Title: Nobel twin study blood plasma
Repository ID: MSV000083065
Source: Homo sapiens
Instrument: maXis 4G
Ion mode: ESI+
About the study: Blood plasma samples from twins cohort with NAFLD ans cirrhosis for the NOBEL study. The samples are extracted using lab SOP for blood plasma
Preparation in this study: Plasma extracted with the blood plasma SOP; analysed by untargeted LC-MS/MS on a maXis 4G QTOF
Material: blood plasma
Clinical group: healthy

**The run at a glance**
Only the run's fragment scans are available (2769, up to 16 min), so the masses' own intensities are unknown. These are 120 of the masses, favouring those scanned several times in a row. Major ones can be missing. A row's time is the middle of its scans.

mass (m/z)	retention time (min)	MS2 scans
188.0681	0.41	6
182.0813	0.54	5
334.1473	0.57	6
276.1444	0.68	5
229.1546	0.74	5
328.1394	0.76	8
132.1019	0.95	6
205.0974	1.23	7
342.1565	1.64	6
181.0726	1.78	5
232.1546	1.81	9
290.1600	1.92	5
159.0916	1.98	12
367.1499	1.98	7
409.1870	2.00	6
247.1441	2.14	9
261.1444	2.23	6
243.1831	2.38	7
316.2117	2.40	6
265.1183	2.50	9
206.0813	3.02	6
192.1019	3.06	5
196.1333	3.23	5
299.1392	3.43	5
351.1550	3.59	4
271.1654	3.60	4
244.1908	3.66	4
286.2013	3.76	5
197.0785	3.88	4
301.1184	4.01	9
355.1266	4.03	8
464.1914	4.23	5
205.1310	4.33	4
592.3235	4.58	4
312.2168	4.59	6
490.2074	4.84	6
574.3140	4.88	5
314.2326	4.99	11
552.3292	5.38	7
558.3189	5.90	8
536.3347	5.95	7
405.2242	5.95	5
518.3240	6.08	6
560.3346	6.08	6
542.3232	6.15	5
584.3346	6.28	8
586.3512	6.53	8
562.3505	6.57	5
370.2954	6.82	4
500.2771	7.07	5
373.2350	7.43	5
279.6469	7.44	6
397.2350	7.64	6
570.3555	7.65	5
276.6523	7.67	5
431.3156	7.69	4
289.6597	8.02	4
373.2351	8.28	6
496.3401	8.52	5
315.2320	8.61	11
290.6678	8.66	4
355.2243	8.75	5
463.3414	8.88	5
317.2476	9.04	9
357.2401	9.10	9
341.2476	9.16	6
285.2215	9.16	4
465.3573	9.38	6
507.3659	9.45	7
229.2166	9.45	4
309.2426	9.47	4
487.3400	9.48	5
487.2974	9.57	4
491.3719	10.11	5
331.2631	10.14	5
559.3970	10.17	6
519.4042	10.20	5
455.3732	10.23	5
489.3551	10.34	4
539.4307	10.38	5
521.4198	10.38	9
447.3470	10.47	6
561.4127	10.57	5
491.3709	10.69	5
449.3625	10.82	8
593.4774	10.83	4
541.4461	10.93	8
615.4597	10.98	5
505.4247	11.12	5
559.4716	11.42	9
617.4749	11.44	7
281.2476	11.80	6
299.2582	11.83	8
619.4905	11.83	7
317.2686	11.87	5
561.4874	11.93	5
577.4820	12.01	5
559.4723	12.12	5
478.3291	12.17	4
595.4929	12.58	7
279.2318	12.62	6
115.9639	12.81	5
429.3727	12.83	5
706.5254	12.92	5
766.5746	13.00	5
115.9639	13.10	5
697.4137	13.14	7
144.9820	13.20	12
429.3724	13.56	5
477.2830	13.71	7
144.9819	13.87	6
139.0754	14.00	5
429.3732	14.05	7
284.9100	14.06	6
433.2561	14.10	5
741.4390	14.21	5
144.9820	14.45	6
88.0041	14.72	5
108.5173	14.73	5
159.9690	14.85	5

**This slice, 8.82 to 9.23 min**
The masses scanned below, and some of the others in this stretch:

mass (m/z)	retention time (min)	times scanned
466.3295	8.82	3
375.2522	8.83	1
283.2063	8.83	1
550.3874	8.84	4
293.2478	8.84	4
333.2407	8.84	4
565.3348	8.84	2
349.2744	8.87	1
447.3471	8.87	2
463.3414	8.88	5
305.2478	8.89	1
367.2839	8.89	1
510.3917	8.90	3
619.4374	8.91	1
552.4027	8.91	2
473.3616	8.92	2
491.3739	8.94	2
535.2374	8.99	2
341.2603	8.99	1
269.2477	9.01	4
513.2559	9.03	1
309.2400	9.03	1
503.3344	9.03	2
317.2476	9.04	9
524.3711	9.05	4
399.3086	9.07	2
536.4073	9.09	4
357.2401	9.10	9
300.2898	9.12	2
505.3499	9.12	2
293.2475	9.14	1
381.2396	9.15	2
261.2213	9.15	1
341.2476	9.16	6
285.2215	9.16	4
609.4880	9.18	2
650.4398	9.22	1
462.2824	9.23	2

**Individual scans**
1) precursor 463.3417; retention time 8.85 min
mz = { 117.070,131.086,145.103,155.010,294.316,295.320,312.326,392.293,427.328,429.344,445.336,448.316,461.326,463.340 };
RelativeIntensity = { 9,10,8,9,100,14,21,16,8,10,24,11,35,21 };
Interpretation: Ion formula probably C28H47O5+.

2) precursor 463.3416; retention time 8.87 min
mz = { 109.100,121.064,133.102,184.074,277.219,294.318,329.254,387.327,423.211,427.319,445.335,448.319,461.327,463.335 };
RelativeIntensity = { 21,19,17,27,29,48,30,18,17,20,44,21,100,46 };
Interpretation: Precursor loses 2 H2O to 427.319. Low-mass fragments fit 133.102 C10H13+. No formula scored well. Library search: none.

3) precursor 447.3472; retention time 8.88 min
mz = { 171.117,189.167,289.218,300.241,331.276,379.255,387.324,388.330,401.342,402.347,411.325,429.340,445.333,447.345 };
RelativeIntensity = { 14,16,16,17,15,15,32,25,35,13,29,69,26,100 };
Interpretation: The ion is C28H47O4+.

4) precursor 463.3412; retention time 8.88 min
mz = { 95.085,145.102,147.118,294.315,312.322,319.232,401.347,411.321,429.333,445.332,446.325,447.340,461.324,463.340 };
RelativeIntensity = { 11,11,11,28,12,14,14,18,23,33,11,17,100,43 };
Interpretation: The ion is C28H47O5+.

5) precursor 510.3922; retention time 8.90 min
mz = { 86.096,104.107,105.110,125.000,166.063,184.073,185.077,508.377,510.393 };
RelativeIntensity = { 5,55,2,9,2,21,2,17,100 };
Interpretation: Likely formula C26H56NO6P ([M+H]+, ion C26H57NO6P+).
Peak formulas, by exact mass: 86.096: C5H12N+; 104.107: C5H14NO+; 125.000: C2H6O4P+; 166.063: C5H13NO3P+; 184.073: C5H15NO4P+; 510.393: C26H57NO6P+ (precursor)

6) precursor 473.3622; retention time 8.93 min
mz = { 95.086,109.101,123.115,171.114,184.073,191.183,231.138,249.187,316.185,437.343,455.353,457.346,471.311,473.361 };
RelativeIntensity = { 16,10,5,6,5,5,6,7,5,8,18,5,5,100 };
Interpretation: The ion is C30H49O4+.

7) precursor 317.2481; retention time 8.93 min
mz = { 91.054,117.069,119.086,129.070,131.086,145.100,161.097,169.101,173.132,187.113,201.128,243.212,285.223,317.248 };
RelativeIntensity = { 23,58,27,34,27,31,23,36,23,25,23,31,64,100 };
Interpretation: Likely formula C21H32O2 ([M+H]+, ion C21H33O2+).

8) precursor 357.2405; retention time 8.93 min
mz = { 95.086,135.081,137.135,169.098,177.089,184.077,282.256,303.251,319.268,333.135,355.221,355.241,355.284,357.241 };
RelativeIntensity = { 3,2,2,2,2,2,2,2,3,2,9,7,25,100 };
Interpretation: Ion formula probably C21H34NaO3+. This scan alone may not settle the call.

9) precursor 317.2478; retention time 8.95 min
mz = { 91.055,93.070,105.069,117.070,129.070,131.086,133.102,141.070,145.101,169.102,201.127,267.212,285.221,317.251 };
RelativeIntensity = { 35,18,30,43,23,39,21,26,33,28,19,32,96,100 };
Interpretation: Precursor loses CH4O to 285.221. Tentative formulas, best first: C21H33O2+ 0.75. Under C21H33O2+: peaks explained: 285.221 C20H29O+, 201.127 C14H17O+, 169.102 C13H13+, 145.101 C11H13+, 141.070 C11H9+, 133.102 C10H13+, 131.086 C10H11+, 129.070 C10H9+, 117.070 C9H9+, 93.070 C7H9+, 91.055 C7H7+. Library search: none.

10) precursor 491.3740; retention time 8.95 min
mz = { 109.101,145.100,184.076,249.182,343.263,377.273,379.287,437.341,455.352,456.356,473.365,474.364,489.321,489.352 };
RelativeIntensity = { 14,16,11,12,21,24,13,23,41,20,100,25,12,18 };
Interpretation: The ion is C30H51O5+. This scan alone may not settle the call.

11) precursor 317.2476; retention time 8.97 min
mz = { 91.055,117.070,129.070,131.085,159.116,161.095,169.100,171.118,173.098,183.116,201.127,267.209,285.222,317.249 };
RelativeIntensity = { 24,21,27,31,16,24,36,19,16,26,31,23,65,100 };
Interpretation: The ion is C21H33O2+. This scan alone may not settle the call.

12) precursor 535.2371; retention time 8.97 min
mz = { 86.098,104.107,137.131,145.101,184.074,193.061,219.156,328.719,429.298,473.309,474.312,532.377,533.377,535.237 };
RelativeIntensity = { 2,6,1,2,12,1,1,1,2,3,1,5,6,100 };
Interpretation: Low-mass fragments fit 145.101 C11H13+, 104.107 C5H14NO+. No formula scored well. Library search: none.

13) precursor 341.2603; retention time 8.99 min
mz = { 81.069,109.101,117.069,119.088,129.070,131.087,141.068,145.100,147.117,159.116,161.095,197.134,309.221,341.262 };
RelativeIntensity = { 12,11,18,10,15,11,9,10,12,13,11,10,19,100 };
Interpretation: Low-mass fragments fit 147.117 C11H15+, 129.070 C10H9+, 109.101 C8H13+. No formula scored well. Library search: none.

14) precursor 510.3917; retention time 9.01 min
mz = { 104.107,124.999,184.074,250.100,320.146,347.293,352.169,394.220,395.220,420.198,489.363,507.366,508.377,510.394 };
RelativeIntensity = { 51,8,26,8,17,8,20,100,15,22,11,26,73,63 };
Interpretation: The ion is C26H57NO6P+.

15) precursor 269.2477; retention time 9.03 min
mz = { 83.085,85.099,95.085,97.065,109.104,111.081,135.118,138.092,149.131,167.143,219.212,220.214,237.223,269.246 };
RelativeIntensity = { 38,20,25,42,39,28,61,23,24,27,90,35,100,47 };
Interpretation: The ion is C17H33O2+. This scan alone may not settle the call.

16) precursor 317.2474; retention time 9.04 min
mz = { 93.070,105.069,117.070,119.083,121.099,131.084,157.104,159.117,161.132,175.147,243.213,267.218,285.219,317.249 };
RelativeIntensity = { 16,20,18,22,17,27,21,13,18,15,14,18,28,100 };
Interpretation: The ion is C21H33O2+.

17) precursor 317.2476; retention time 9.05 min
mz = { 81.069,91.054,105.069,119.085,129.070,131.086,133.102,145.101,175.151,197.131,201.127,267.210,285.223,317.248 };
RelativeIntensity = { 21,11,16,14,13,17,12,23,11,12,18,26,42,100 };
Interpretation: Likely formula C21H32O2 ([M+H]+, ion C21H33O2+).
Peak formulas, by exact mass: 81.069: C6H9+; 91.054: C7H7+; 105.069: C8H9+; 119.085: C9H11+; 129.070: C10H9+; 131.086: C10H11+; 133.102: C10H13+; 145.101: C11H13+; 201.127: C14H17O+; 267.210: C20H27+; 317.248: C21H33O2+ (precursor)

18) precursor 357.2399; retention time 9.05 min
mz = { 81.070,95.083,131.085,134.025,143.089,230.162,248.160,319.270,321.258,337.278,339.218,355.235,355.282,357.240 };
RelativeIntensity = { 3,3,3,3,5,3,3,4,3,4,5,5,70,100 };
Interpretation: The ion is C21H32F3O+. This scan alone may not settle the call.

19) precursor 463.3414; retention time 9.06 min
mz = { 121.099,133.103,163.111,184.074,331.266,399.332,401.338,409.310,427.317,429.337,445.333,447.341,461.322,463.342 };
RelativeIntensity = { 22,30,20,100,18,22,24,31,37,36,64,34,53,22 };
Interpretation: Precursor loses 3 H2O to 409.310. No formula scored well. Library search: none.

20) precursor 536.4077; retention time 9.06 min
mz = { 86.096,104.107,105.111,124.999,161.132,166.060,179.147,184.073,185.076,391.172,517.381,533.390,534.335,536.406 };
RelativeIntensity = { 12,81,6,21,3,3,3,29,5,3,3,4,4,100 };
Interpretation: A weak lead: LPC O-20:1, C28H58NO6P, [M+H]+.
Peak formulas, by exact mass: 86.096: C5H12N+; 104.107: C5H14NO+; 124.999: C2H6O4P+; 184.073: C5H15NO4P+; 536.406: C28H59NO6P+ (precursor)

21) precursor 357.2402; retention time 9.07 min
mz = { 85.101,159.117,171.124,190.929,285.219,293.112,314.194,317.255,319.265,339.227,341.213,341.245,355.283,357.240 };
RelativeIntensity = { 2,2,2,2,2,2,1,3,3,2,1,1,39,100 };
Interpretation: Ion formula probably C21H34NaO3+. This scan alone may not settle the call.

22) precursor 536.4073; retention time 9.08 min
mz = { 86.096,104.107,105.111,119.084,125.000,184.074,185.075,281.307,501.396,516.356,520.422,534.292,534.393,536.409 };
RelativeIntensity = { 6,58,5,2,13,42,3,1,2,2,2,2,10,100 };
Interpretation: A weak lead: LPC O-20:1, C28H58NO6P, [M+H]+.
Peak formulas, by exact mass: 86.096: C5H12N+; 104.107: C5H14NO+; 125.000: C2H6O4P+; 184.074: C5H15NO4P+; 536.409: C28H59NO6P+ (precursor)

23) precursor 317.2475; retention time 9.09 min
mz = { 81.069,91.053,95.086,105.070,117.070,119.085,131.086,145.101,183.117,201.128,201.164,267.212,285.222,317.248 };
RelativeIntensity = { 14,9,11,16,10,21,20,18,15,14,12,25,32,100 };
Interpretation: Likely formula C21H32O2 ([M+H]+, ion C21H33O2+).
Peak formulas, by exact mass: 81.069: C6H9+; 91.053: C7H7+; 95.086: C7H11+; 105.070: C8H9+; 117.070: C9H9+; 119.085: C9H11+; 131.086: C10H11+; 145.101: C11H13+; 201.164: C15H21+; 285.222: C20H29O+ (loss of CH4O); 317.248: C21H33O2+ (precursor)

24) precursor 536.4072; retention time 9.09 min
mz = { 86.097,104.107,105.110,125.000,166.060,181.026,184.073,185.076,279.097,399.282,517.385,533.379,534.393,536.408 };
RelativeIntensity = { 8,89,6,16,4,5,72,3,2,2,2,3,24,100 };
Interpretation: A weak lead: LPC O-20:1, C28H58NO6P, [M+H]+.
Peak formulas, by exact mass: 86.097: C5H12N+; 104.107: C5H14NO+; 125.000: C2H6O4P+; 181.026: C5H10O5P+; 184.073: C5H15NO4P+; 536.408: C28H59NO6P+ (precursor)

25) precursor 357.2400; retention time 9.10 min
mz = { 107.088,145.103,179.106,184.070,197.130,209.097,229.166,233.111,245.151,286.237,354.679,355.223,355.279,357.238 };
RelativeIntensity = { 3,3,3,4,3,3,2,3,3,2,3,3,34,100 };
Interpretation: Ion formula probably C21H34NaO3+.

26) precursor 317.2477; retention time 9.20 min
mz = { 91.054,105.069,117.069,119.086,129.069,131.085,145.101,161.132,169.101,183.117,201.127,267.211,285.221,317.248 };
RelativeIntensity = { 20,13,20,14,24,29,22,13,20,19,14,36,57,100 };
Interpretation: Likely formula C21H32O2 ([M+H]+, ion C21H33O2+). Class: Fatty Acyls.
Peak formulas, by exact mass: 91.054: C7H7+; 105.069: C8H9+; 117.069: C9H9+; 119.086: C9H11+; 129.069: C10H9+; 131.085: C10H11+; 145.101: C11H13+; 161.132: C12H17+; 169.101: C13H13+; 201.127: C14H17O+; 267.211: C20H27+; 285.221: C20H29O+ (loss of CH4O); 317.248: C21H33O2+ (precursor)

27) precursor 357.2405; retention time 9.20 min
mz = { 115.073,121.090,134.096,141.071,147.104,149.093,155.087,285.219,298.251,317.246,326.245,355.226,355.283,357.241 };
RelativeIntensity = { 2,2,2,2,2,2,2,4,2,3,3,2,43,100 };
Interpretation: Ion formula probably C21H34NaO3+. This scan alone may not settle the call.

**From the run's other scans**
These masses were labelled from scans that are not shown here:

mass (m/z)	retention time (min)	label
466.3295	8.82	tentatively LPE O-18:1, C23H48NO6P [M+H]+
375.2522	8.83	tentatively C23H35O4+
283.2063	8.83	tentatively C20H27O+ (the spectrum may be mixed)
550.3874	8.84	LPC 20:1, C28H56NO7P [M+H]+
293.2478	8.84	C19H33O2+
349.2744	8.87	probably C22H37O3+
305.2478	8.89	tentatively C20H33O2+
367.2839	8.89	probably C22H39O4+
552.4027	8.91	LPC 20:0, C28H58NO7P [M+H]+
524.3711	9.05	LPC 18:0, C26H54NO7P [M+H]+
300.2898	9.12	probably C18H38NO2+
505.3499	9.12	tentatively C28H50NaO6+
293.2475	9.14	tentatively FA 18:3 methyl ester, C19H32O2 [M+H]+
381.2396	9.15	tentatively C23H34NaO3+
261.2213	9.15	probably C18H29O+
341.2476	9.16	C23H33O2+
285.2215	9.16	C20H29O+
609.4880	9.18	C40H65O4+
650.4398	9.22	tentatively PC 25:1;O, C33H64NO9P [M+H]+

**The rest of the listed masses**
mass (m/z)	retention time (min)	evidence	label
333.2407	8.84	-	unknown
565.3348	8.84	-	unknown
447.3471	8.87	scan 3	probably C28H47O4+
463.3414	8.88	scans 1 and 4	tentatively C28H47O5+
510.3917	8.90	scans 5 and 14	probably C26H56NO6P [M+H]+
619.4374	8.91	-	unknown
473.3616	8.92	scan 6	probably C30H49O4+
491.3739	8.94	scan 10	probably C30H51O5+
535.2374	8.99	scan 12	unknown
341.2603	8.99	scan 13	unknown
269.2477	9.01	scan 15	probably C17H33O2+
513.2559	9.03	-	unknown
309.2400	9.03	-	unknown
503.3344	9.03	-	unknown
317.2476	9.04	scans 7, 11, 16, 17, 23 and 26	probably C21H32O2 [M+H]+
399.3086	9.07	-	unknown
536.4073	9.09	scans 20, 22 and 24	tentatively LPC O-20:1, C28H58NO6P [M+H]+
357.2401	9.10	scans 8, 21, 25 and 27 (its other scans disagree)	tentatively C21H34NaO3+
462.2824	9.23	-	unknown